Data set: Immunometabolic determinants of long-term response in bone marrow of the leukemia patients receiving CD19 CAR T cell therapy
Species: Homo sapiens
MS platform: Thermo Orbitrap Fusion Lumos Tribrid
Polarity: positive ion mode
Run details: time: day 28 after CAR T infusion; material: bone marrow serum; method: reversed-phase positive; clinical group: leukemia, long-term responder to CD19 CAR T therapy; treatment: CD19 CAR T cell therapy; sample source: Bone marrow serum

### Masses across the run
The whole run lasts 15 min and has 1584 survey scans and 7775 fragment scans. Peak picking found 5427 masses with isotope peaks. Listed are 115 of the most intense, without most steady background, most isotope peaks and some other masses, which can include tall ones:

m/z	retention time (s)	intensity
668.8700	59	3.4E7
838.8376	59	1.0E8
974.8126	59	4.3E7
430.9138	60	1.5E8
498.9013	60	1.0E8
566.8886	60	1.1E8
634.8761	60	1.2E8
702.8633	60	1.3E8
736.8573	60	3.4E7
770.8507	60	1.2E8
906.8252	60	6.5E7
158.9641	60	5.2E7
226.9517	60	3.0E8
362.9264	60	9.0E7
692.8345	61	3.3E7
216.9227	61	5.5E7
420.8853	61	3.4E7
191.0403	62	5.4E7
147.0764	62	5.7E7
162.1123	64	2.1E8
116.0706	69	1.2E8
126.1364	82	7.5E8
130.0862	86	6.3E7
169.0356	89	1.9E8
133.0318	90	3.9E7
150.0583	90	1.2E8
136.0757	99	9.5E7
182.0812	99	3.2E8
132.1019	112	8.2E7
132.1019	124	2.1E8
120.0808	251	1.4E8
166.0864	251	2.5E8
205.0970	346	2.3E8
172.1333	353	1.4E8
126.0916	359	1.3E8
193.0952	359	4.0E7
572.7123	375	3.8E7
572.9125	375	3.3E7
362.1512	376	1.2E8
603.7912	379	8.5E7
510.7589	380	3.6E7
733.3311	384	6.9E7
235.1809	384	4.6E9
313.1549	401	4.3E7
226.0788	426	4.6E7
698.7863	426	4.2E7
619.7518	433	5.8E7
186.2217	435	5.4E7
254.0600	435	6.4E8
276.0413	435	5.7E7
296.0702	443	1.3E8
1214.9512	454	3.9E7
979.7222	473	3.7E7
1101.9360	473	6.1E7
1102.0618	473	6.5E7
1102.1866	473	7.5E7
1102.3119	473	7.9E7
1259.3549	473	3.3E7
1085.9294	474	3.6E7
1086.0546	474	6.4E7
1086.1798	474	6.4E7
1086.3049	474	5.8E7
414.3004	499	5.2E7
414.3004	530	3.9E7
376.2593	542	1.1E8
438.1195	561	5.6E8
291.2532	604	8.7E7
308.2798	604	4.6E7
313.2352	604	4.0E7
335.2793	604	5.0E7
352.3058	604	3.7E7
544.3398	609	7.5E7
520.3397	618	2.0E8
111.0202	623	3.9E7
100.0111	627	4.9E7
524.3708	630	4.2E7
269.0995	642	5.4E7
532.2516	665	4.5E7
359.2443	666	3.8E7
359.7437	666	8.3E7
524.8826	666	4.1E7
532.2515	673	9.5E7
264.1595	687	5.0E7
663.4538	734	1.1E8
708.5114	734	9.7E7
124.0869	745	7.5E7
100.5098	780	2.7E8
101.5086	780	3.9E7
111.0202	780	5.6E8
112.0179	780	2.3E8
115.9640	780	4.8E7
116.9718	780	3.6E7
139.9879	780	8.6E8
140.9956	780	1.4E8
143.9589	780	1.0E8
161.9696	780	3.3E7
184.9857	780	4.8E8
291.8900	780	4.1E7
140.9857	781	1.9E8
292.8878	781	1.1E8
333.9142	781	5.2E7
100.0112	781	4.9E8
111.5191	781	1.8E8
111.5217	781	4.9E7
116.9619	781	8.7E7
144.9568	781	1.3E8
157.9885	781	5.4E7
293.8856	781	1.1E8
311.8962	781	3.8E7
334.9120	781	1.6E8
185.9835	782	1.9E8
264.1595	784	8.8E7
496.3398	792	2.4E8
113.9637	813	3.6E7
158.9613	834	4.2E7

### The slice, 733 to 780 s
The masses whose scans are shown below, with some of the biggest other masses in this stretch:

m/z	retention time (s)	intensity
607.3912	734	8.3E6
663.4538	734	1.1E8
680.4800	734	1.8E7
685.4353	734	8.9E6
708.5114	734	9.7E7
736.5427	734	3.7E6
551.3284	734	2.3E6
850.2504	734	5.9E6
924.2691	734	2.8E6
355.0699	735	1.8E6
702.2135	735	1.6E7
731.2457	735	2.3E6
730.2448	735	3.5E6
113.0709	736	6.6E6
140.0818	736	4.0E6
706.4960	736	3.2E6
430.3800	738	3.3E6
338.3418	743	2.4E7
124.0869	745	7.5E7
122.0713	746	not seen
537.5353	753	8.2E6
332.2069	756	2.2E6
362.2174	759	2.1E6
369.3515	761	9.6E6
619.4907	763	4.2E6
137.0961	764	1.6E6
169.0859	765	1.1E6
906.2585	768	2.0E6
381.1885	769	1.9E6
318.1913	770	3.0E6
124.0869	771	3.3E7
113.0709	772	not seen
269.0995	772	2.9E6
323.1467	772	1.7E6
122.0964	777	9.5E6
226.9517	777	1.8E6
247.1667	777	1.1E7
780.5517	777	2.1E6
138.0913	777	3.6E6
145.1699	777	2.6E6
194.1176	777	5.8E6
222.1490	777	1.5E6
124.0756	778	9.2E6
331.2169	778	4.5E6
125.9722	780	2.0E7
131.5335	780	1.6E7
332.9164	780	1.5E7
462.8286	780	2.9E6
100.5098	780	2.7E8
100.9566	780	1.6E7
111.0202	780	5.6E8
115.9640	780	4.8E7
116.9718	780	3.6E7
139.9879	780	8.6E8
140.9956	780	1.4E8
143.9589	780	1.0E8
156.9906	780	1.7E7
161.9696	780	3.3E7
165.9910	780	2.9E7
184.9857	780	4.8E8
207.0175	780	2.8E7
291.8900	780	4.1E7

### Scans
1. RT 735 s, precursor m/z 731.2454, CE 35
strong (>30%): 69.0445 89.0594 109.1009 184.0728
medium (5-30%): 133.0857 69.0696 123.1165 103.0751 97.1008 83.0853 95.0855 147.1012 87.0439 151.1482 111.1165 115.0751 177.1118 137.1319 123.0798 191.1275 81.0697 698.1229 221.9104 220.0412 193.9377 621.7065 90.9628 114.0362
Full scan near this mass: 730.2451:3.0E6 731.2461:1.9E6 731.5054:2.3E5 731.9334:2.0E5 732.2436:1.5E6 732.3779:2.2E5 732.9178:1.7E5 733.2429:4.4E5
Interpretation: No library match. Formula: undetermined. By mass alone: 147.1012 C7H15O3+, 137.1319 C10H17+, 133.0857 C6H13O3+, 123.1165 C9H15+, 123.0798 C8H11O+, 115.0751 C6H11O2+, 111.1165 C8H15+, 109.1009 C8H13+, 103.0751 C5H11O2+, 97.1008 C7H13+, 95.0855 C7H11+, 89.0594 C4H9O2+, 87.0439 C4H7O2+, 83.0853 C6H11+, 81.0697 C6H9+, 69.0696 C5H9+, 69.0445 C3H5N2+.

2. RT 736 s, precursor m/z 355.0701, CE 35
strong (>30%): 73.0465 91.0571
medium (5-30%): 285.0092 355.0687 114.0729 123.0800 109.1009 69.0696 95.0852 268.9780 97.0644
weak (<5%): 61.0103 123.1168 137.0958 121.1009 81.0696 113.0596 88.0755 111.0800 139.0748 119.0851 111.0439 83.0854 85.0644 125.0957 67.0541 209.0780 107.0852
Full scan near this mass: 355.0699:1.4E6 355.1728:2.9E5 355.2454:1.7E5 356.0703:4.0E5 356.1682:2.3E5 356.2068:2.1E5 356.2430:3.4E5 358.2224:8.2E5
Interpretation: Reads as siloxane background ion. Confidence 0.95.

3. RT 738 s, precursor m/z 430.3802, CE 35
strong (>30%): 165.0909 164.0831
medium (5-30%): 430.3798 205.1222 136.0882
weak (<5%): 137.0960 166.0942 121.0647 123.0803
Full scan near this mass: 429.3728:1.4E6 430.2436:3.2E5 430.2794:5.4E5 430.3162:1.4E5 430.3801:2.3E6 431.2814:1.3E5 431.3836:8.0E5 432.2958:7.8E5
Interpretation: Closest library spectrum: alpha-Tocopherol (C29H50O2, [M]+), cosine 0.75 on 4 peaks; too weak to name it. Formula: undetermined. By mass alone: 165.0909 C10H13O2+.

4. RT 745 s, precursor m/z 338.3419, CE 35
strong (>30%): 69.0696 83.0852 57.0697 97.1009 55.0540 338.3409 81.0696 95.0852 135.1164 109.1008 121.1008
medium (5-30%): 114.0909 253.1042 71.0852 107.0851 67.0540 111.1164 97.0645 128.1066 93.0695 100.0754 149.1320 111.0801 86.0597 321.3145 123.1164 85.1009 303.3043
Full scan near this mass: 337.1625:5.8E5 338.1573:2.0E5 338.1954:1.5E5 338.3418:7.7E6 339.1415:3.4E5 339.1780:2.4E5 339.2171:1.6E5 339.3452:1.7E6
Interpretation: C22H44NO+; most likely C22H43NO as [M+H]+. No structure assigned. Confidence 0.94.
Annotated peaks: 55.0540: C4H7+ | 57.0697: C4H9+ | 67.0540: C5H7+ | 69.0696: C5H9+ | 71.0852: C5H11+ | 81.0696: C6H9+ | 83.0852: C6H11+ | 85.1009: C6H13+ | 86.0597: C4H8NO+ | 93.0695: C7H9+ | 95.0852: C7H11+ | 97.0645: C6H9O+ | 97.1009: C7H13+ | 100.0754: C5H10NO+ | 107.0851: C8H11+ | 109.1008: C8H13+ | 111.0801: C7H11O+ | 111.1164: C8H15+ | 114.0909: C6H12NO+ | 121.1008: C9H13+ | 123.1164: C9H15+ | 128.1066: C7H14NO+ | 135.1164: C10H15+ | 149.1320: C11H17+ | 303.3043: C22H39+ loss of H2O + NH3 | 321.3145: C22H41O+ loss of NH3 | 338.3409: C22H44NO+ precursor

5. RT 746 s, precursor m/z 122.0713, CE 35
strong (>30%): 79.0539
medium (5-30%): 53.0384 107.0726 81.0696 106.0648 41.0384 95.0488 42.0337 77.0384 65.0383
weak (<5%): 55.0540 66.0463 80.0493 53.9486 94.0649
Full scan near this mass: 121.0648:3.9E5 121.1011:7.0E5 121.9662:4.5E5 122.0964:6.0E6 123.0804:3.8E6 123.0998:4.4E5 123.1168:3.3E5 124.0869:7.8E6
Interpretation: C6H8N3+; most likely C6H7N3 as [M+H]+. No structure assigned.

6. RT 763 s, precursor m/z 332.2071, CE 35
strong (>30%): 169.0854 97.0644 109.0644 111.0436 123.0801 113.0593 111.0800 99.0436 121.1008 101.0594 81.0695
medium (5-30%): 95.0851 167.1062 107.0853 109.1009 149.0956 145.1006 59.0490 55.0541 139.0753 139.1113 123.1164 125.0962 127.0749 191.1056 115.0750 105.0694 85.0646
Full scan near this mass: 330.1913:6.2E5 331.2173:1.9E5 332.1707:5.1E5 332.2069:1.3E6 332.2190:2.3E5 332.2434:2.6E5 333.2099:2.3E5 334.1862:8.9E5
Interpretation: Composition C16H30NO6+; not identified further. Confidence 0.94.
Annotated peaks: 55.0541: C4H7+ | 59.0490: C3H7O+ | 81.0695: C6H9+ | 85.0646: C5H9O+ | 95.0851: C7H11+ | 97.0644: C6H9O+ | 99.0436: C5H7O2+ | 101.0594: C5H9O2+ | 105.0694: C8H9+ | 107.0853: C8H11+ | 109.0644: C7H9O+ | 109.1009: C8H13+ | 111.0436: C6H7O2+ | 111.0800: C7H11O+ | 113.0593: C6H9O2+ | 115.0750: C6H11O2+ | 121.1008: C9H13+ | 123.0801: C8H11O+ | 123.1164: C9H15+ | 125.0962: C8H13O+ | 127.0749: C7H11O2+ | 139.0753: C8H11O2+ | 139.1113: C9H15O+ | 145.1006: C11H13+ | 149.0956: C10H13O+ | 167.1062: C10H15O2+ | 169.0854: C9H13O3+

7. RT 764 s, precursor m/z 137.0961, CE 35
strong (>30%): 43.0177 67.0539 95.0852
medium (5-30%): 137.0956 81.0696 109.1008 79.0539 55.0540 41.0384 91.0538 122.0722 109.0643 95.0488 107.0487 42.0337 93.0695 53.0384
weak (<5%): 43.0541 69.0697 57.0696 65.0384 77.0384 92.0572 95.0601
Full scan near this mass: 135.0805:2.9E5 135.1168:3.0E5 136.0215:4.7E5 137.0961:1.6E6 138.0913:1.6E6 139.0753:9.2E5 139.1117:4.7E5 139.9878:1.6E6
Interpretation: Composition C9H13O+; not identified further. Confidence 1.00.
Annotated peaks: 41.0384: C3H5+ loss of C6H8O | 43.0177: C2H3O+ loss of C7H10 | 43.0541: C3H7+ loss of C6H6O | 53.0384: C4H5+ loss of C5H8O | 55.0540: C4H7+ loss of C5H6O | 57.0696: C4H9+ loss of C5H4O | 65.0384: C5H5+ loss of C4H8O | 67.0539: C5H7+ loss of C4H6O | 69.0697: C5H9+ loss of C4H4O | 79.0539: C6H7+ loss of C3H6O | 81.0696: C6H9+ loss of C3H4O | 91.0538: C7H7+ loss of C2H6O | 93.0695: C7H9+ loss of C2H4O | 95.0488: C6H7O+ loss of C3H6 | 95.0852: C7H11+ loss of C2H2O | 107.0487: C7H7O+ loss of C2H6 | 109.0643: C7H9O+ loss of C2H4 | 109.1008: C8H13+ loss of CO | 122.0722: C8H10O+• | 137.0956: C9H13O+ precursor

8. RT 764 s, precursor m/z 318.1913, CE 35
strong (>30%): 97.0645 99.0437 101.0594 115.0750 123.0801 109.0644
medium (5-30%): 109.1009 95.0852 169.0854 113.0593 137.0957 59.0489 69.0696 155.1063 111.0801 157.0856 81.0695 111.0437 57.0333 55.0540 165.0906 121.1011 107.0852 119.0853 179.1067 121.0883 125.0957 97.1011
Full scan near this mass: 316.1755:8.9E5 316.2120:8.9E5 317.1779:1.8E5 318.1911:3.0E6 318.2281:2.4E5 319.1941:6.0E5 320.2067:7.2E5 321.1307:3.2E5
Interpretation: Composition C15H28NO6+; not identified further. Confidence 0.98.
Annotated peaks: 55.0540: C4H7+ | 57.0333: C3H5O+ | 59.0489: C3H7O+ | 69.0696: C5H9+ | 81.0695: C6H9+ | 95.0852: C7H11+ | 97.0645: C6H9O+ | 97.1011: C7H13+ | 99.0437: C5H7O2+ | 101.0594: C5H9O2+ | 107.0852: C8H11+ | 109.0644: C7H9O+ | 109.1009: C8H13+ | 111.0437: C6H7O2+ | 111.0801: C7H11O+ | 113.0593: C6H9O2+ | 115.0750: C6H11O2+ | 119.0853: C9H11+ | 121.1011: C9H13+ | 123.0801: C8H11O+ | 125.0957: C8H13O+ | 137.0957: C9H13O+ | 155.1063: C9H15O2+ | 157.0856: C8H13O3+ | 165.0906: C10H13O2+ | 169.0854: C9H13O3+

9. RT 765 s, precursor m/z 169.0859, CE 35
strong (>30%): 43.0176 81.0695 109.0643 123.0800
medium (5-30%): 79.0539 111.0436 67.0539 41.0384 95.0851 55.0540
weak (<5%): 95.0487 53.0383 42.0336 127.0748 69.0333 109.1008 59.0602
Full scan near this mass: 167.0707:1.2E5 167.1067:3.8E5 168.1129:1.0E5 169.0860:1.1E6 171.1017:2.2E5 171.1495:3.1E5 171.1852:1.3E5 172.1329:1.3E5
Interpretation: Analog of 4-hydroxy-3,5,6-trimethyl-2H-pyran-2-one (Cc1oc(=O)c(C)c(O)c1C); mass difference +14.0157, +CH2. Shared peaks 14, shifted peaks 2. So [M+H]+ of C9H12O3. Most simply one more CH2 (methylated form or homolog), position undetermined. Treat the relationship as a lead only.
Annotated peaks: 41.0384: C3H5+ | 43.0176: C2H3O+ | 53.0383: C4H5+ | 55.0540: C4H7+ | 67.0539: C5H7+ | 69.0333: C4H5O+ | 79.0539: C6H7+ loss of C3H6O3 | 81.0695: C6H9+ loss of C3H4O3 | 95.0487: C6H7O+ loss of C3H6O2 | 95.0851: C7H11+ loss of C2H2O3 | 109.0643: C7H9O+ loss of C2H4O2 | 123.0800: C8H11O+ loss of CH2O2 | 127.0748: C7H11O2+ loss of C2H2O

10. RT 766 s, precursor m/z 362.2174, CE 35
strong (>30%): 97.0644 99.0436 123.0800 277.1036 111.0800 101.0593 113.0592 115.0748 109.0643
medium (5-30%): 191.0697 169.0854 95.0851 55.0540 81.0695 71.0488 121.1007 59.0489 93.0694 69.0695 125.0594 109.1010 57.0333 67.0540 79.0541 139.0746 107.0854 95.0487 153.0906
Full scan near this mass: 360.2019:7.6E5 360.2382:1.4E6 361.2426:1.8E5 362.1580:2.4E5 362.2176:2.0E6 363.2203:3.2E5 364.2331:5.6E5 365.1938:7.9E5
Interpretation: Composition C17H32NO7+; not identified further. Confidence 0.98.
Annotated peaks: 55.0540: C4H7+ | 57.0333: C3H5O+ | 59.0489: C3H7O+ | 67.0540: C5H7+ | 69.0695: C5H9+ | 71.0488: C4H7O+ | 79.0541: C6H7+ | 81.0695: C6H9+ | 93.0694: C7H9+ | 95.0487: C6H7O+ | 95.0851: C7H11+ | 97.0644: C6H9O+ | 99.0436: C5H7O2+ | 101.0593: C5H9O2+ | 107.0854: C8H11+ | 109.0643: C7H9O+ | 109.1010: C8H13+ | 111.0800: C7H11O+ | 113.0592: C6H9O2+ | 115.0748: C6H11O2+ | 121.1007: C9H13+ | 123.0800: C8H11O+ | 125.0594: C7H9O2+ | 139.0746: C8H11O2+ | 153.0906: C9H13O2+ | 169.0854: C9H13O3+ | 191.0697: C11H11O3+

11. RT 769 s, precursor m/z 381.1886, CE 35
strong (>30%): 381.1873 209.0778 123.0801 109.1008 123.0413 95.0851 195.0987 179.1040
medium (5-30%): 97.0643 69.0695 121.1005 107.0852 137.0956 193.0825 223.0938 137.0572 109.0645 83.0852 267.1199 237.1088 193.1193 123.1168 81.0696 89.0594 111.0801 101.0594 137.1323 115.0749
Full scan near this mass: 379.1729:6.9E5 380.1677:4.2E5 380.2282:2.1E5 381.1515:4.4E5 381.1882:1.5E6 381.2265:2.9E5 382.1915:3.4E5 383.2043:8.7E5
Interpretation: C18H30NaO7+; most likely C18H30O7 as [M+Na]+. No structure assigned. Confidence 0.78.
Annotated peaks: 69.0695: C5H9+ | 81.0696: C6H9+ | 83.0852: C6H11+ | 89.0594: C4H9O2+ | 95.0851: C7H11+ | 97.0643: C6H9O+ | 101.0594: C5H9O2+ | 107.0852: C8H11+ | 109.0645: C7H9O+ | 109.1008: C8H13+ | 111.0801: C7H11O+ | 115.0749: C6H11O2+ | 121.1005: C9H13+ | 123.0413: C5H8NaO2+ | 123.0801: C8H11O+ | 123.1168: C9H15+ | 137.0572: C6H10NaO2+ | 137.0956: C9H13O+ | 137.1323: C10H17+ | 179.1040: C9H16NaO2+ | 193.0825: C9H14NaO3+ | 193.1193: C10H18NaO2+ | 195.0987: C9H16NaO3+ | 209.0778: C9H14NaO4+ | 223.0938: C10H16NaO4+ | 237.1088: C11H18NaO4+ | 267.1199: C12H20NaO5+ | 381.1873: C18H30NaO7+ precursor

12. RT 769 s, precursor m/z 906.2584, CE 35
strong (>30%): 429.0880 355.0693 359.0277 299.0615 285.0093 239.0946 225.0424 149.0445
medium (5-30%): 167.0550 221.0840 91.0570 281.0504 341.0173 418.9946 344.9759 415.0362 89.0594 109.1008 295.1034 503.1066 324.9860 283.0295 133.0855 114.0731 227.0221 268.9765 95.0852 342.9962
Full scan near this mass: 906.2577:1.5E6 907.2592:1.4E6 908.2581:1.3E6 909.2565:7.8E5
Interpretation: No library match. Formula: undetermined. By mass alone: 133.0855 C6H13O3+, 109.1008 C8H13+, 95.0852 C7H11+, 89.0594 C4H9O2+.

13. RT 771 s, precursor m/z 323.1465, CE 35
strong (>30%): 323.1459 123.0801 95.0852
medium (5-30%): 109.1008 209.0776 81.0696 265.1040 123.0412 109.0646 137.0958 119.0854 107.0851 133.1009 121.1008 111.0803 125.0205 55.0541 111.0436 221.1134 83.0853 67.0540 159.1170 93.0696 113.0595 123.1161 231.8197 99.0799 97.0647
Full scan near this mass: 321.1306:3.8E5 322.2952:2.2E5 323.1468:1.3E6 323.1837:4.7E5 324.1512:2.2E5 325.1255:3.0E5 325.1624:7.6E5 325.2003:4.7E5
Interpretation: C15H24NaO6+; most likely C15H24O6 as [M+Na]+. No structure assigned. Confidence 0.78.
Annotated peaks: 55.0541: C4H7+ | 67.0540: C5H7+ | 81.0696: C6H9+ | 83.0853: C6H11+ | 93.0696: C7H9+ | 95.0852: C7H11+ | 97.0647: C6H9O+ | 99.0799: C6H11O+ | 107.0851: C8H11+ | 109.0646: C7H9O+ | 109.1008: C8H13+ | 111.0436: C6H7O2+ | 111.0803: C7H11O+ | 113.0595: C6H9O2+ | 119.0854: C9H11+ | 121.1008: C9H13+ | 123.0412: C5H8NaO2+ | 123.0801: C8H11O+ | 123.1161: C9H15+ | 125.0205: C4H6NaO3+ | 133.1009: C10H13+ | 137.0958: C9H13O+ | 159.1170: C12H15+ | 209.0776: C9H14NaO4+ | 221.1134: C11H18NaO3+ | 265.1040: C12H18NaO5+ loss of C3H6O | 323.1459: C15H24NaO6+ precursor

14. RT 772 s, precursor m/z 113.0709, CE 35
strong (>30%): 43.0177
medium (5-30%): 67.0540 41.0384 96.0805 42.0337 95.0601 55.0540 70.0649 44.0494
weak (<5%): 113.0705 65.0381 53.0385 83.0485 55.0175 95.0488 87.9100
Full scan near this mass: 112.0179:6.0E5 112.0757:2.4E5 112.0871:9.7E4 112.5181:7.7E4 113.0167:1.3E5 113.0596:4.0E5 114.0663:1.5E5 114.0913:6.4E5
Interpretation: Composition C5H9N2O+; not identified further. Confidence 0.97.
Annotated peaks: 41.0384: C3H5+ loss of C2H4N2O | 42.0337: C2H4N+ loss of C3H5NO | 43.0177: C2H3O+ loss of C3H6N2 | 44.0494: C2H6N+ loss of C3H3NO | 55.0540: C4H7+ loss of CH2N2O | 70.0649: C4H8N+ loss of HNCO | 95.0601: C5H7N2+ loss of H2O | 113.0705: C5H9N2O+ precursor

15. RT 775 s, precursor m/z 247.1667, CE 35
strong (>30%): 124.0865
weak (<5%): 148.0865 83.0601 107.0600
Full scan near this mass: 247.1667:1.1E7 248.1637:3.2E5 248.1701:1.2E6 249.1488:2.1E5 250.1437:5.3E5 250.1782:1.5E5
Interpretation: Ion formula probably C12H19N6+. Confidence 0.74.
Annotated peaks: 124.0865: C6H10N3+

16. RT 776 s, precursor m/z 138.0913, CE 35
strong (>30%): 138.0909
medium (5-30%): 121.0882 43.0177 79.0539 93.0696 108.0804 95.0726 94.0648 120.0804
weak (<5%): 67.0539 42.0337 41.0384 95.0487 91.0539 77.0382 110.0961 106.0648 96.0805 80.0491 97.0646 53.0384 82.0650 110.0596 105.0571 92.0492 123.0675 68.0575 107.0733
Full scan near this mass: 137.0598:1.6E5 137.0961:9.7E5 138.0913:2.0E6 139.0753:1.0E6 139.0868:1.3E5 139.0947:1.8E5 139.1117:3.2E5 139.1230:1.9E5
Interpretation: Composition C8H12NO+; not identified further. Confidence 1.00.
Annotated peaks: 41.0384: C3H5+ loss of C5H7NO | 42.0337: C2H4N+ loss of C6H8O | 43.0177: C2H3O+ loss of C6H9N | 53.0384: C4H5+ loss of C4H7NO | 67.0539: C5H7+ loss of C3H5NO | 77.0382: C6H5+ loss of C2H7NO | 79.0539: C6H7+ loss of C2H5NO | 80.0491: C5H6N+ loss of C3H6O | 82.0650: C5H8N+ loss of C3H4O | 91.0539: C7H7+ loss of CH5NO | 92.0492: C6H6N+ loss of C2H6O | 93.0696: C7H9+ loss of CH3NO | 94.0648: C6H8N+ loss of C2H4O | 95.0487: C6H7O+ loss of C2H5N | 96.0805: C6H10N+ loss of C2H2O | 97.0646: C6H9O+ loss of C2H3N | 106.0648: C7H8N+ loss of CH4O | 108.0804: C7H10N+ loss of CH2O | 110.0596: C6H8NO+ loss of C2H4 | 110.0961: C7H12N+ loss of CO | 120.0804: C8H10N+ loss of H2O | 121.0882: C8H11N+• | 138.0909: C8H12NO+ precursor

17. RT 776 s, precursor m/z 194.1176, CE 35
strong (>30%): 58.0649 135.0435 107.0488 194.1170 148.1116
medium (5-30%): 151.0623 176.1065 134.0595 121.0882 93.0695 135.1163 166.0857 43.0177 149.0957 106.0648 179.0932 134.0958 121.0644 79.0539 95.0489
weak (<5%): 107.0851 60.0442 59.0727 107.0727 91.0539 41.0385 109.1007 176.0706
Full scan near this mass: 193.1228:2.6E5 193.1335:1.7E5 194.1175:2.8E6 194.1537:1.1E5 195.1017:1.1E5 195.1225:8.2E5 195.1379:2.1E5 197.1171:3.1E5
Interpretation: Composition C11H16NO2+; not identified further. Confidence 0.97.
Candidates, with the chance of each: C[N+](C)(C)CC(=O)c1ccc(O)cc1 as [M]+ (in silico) 0.07 | (4-carboxyphenyl)methyl-trimethylazanium, C[N+](C)(C)Cc1ccc(C(=O)O)cc1 as [M]+ 0.06 | 2-phenyl-2-(trimethylazaniumyl)acetate, C[N+](C)(C)C(C(=O)[O-])c1ccccc1 as [M+H]+ 0.04 | isoproterenol, CC(C)NCC(O)c1ccc(O)c(O)c1 as [M+H-H2O]+ 0.03 | something else 0.80
Annotated peaks: 43.0177: C2H3O+ | 58.0649: C3H8N+ | 60.0442: C2H6NO+ | 79.0539: C6H7+ | 93.0695: C7H9+ | 95.0489: C6H7O+ loss of C5H9NO | 106.0648: C7H8N+ loss of C4H8O2 | 107.0488: C7H7O+ loss of C4H9NO | 107.0851: C8H11+ loss of C3H5NO2 | 121.0644: C8H9O+ loss of C3H7NO | 121.0882: C8H11N+• | 134.0595: C8H8NO+ loss of C3H8O | 134.0958: C9H12N+ loss of C2H4O2 | 135.0435: C8H7O2+ loss of C3H9N | 135.1163: C10H15+ loss of CHNO2 | 148.1116: C10H14N+ loss of CH2O2 | 149.0957: C10H13O+ loss of CH3NO | 151.0623: C8H9NO2+• | 166.0857: C9H12NO2+ loss of C2H4 | 176.1065: C11H14NO+ loss of H2O | 194.1170: C11H16NO2+ precursor

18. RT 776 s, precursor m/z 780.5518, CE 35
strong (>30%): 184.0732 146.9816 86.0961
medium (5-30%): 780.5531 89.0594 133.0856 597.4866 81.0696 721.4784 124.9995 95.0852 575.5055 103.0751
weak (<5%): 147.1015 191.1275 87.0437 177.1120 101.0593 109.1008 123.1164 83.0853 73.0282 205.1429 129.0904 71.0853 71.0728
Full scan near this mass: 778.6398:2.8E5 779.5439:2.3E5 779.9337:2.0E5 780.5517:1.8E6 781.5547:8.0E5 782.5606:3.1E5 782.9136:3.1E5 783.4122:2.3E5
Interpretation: Composition C42H80NNaO8P+; not identified further. Confidence 0.98. Class: Glycerophospholipids. This ion alone may not settle the call.
Annotated peaks: 81.0696: C6H9+ | 86.0961: C5H12N+ | 87.0437: C4H7O2+ | 95.0852: C7H11+ | 103.0751: C5H11O2+ | 146.9816: C2H5NaO4P+ | 147.1015: C7H15O3+ | 191.1275: C9H19O4+ | 597.4866: C39H65O4+ | 780.5531: C42H80NNaO8P+ precursor

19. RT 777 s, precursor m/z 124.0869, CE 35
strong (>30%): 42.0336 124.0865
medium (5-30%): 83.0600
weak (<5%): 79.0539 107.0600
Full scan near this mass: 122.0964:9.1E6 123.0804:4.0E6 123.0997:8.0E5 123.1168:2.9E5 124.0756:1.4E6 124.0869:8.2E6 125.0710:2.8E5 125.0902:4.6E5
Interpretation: Composition C6H10N3+; not identified further. Confidence 1.00.
Annotated peaks: 42.0336: C2H4N+ loss of C4H6N2 | 83.0600: C4H7N2+ loss of C2H3N | 124.0865: C6H10N3+ precursor

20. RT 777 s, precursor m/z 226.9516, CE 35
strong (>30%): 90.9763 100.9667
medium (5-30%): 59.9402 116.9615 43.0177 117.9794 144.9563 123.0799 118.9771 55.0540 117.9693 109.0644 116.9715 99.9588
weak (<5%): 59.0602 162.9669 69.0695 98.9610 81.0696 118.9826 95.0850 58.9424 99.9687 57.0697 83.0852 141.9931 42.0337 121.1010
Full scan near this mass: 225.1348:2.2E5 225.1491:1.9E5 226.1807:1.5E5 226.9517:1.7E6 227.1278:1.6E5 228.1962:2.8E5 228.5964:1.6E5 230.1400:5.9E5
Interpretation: Reads as salt cluster ion. Confidence 0.80.

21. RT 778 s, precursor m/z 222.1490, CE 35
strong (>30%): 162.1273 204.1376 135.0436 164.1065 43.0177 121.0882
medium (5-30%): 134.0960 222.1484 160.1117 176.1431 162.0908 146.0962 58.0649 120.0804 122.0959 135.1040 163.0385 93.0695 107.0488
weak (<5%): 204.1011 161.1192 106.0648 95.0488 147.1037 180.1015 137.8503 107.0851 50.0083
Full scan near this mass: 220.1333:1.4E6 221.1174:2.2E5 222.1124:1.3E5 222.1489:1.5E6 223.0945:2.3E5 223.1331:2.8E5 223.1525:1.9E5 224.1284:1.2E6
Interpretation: Composition C13H20NO2+; not identified further. Confidence 1.00.
Annotated peaks: 43.0177: C2H3O+ | 58.0649: C3H8N+ | 93.0695: C7H9+ | 95.0488: C6H7O+ | 106.0648: C7H8N+ | 107.0488: C7H7O+ | 120.0804: C8H10N+ | 121.0882: C8H11N+• | 122.0959: C8H12N+ | 134.0960: C9H12N+ loss of C4H8O2 | 135.0436: C8H7O2+ loss of C5H13N | 146.0962: C10H12N+ loss of C3H8O2 | 160.1117: C11H14N+ loss of C2H6O2 | 162.0908: C10H12NO+ loss of C3H8O | 162.1273: C11H16N+ loss of C2H4O2 | 164.1065: C10H14NO+ loss of C3H6O | 176.1431: C12H18N+ loss of CH2O2 | 204.1376: C13H18NO+ loss of H2O | 222.1484: C13H20NO2+ precursor

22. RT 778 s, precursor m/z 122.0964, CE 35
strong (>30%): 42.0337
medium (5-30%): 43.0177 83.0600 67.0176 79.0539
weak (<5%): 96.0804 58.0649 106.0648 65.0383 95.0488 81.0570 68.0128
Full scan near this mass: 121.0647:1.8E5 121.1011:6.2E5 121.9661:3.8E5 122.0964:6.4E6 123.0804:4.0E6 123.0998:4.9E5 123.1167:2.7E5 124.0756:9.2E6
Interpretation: C8H12N+; most likely C8H11N as [M+H]+. No structure assigned. Confidence 0.89.
Annotated peaks: 42.0337: C2H4N+ loss of C6H8 | 58.0649: C3H8N+ loss of C5H4 | 79.0539: C6H7+ loss of C2H5N | 96.0804: C6H10N+ loss of C2H2

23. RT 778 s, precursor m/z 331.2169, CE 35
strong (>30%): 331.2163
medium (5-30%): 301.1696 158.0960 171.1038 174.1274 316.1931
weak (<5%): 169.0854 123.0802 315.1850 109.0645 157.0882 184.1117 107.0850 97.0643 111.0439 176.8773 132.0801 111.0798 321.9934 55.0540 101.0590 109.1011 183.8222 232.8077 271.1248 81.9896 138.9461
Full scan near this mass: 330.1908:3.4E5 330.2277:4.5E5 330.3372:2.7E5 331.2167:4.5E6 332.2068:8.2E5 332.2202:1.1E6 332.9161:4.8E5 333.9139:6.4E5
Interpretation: Ion formula probably C23H27N2+. Confidence 0.84.
Candidates for C23H26N2 [M+H]+, with the chance of each: Leucomalachite green, CN(C)c1ccc(C(c2ccccc2)c2ccc(N(C)C)cc2)cc1 0.07 | CN(C)c1ccc(C#CCCCC#Cc2ccc(N(C)C)cc2)cc1 0.06 | CC1(C)C2=CC3(C)N(CN2c2ccccc21)c1ccccc1C3(C)C 0.03 | something else 0.84
Annotated peaks: 55.0540: C4H7+ | 107.0850: C8H11+ | 109.1011: C8H13+ | 132.0801: C9H10N+ | 157.0882: C11H11N+• | 158.0960: C11H12N+ | 171.1038: C12H13N+• | 174.1274: C12H16N+ | 184.1117: C13H14N+ | 301.1696: C21H21N2+ loss of C2H6 | 315.1850: C22H23N2+ loss of CH4 | 316.1931: C22H24N2+• | 331.2163: C23H27N2+ precursor

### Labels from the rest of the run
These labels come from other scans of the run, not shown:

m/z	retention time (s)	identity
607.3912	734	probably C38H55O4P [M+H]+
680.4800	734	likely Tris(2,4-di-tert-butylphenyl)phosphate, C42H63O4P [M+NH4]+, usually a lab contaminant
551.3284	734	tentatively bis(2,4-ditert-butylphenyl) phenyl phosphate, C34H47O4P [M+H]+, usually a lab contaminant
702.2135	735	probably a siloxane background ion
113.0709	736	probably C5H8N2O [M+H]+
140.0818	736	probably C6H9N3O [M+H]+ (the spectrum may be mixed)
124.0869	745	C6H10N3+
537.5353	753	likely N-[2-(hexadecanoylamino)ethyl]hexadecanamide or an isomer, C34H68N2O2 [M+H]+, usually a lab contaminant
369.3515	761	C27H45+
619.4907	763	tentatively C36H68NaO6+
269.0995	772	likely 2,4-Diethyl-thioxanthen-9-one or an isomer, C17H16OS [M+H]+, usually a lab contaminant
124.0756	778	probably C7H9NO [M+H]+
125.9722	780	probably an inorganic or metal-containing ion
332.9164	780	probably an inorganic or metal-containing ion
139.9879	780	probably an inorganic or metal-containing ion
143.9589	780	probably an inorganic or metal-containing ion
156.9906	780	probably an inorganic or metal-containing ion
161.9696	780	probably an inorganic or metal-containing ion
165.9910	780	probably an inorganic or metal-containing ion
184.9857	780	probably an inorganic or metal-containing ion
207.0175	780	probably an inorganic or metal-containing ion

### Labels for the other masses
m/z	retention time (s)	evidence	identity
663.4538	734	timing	probably [M+H]+ of the molecule that gives 680.4800 (likely Tris(2,4-di-tert-butylphenyl)phosphate), usually a lab contaminant
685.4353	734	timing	probably [M+Na]+ of the molecule that gives 680.4800 (likely Tris(2,4-di-tert-butylphenyl)phosphate), usually a lab contaminant
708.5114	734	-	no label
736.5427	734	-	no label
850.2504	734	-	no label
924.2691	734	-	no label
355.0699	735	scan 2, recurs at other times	probably a siloxane background ion (perhaps background, or a peak's tail)
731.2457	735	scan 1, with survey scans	probably an isotope peak of 730.2448
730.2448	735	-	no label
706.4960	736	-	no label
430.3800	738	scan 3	no label
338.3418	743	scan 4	probably C22H43NO [M+H]+
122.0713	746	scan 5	probably C6H7N3 [M+H]+ (not in the survey scan, so doubtful)
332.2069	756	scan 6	C16H30NO6+
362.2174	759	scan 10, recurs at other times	C17H32NO7+ (perhaps background, or a peak's tail)
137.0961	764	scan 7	C9H13O+
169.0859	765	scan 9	probably C9H12O3 [M+H]+
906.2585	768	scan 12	no label
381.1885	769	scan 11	probably C18H30O7 [M+Na]+
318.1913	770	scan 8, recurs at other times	C15H28NO6+ (perhaps background, or a peak's tail)
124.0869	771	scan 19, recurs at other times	C6H10N3+ (perhaps background, or a peak's tail)
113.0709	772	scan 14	C5H9N2O+ (not in the survey scan, so doubtful)
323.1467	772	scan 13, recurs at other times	probably C15H24O6 [M+Na]+ (perhaps background, or a peak's tail)
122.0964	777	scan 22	probably C8H11N [M+H]+
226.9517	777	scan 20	probably a salt cluster ion
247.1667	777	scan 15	tentatively C12H19N6+
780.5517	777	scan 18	probably C42H80NNaO8P+
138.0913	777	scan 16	C8H12NO+
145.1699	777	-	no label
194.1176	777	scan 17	C11H16NO2+
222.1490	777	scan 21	C13H20NO2+
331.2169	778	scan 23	tentatively C23H27N2+
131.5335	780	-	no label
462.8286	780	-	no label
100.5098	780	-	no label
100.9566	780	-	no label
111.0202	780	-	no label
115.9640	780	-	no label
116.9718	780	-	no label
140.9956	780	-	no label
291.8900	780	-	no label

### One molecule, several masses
- At 734 s, 3 masses probably come from one molecule, likely Tris(2,4-di-tert-butylphenyl)phosphate (C42H63O4P), usually a lab contaminant: 680.4800 [M+NH4]+, 663.4538 [M+H]+ and 685.4353 [M+Na]+.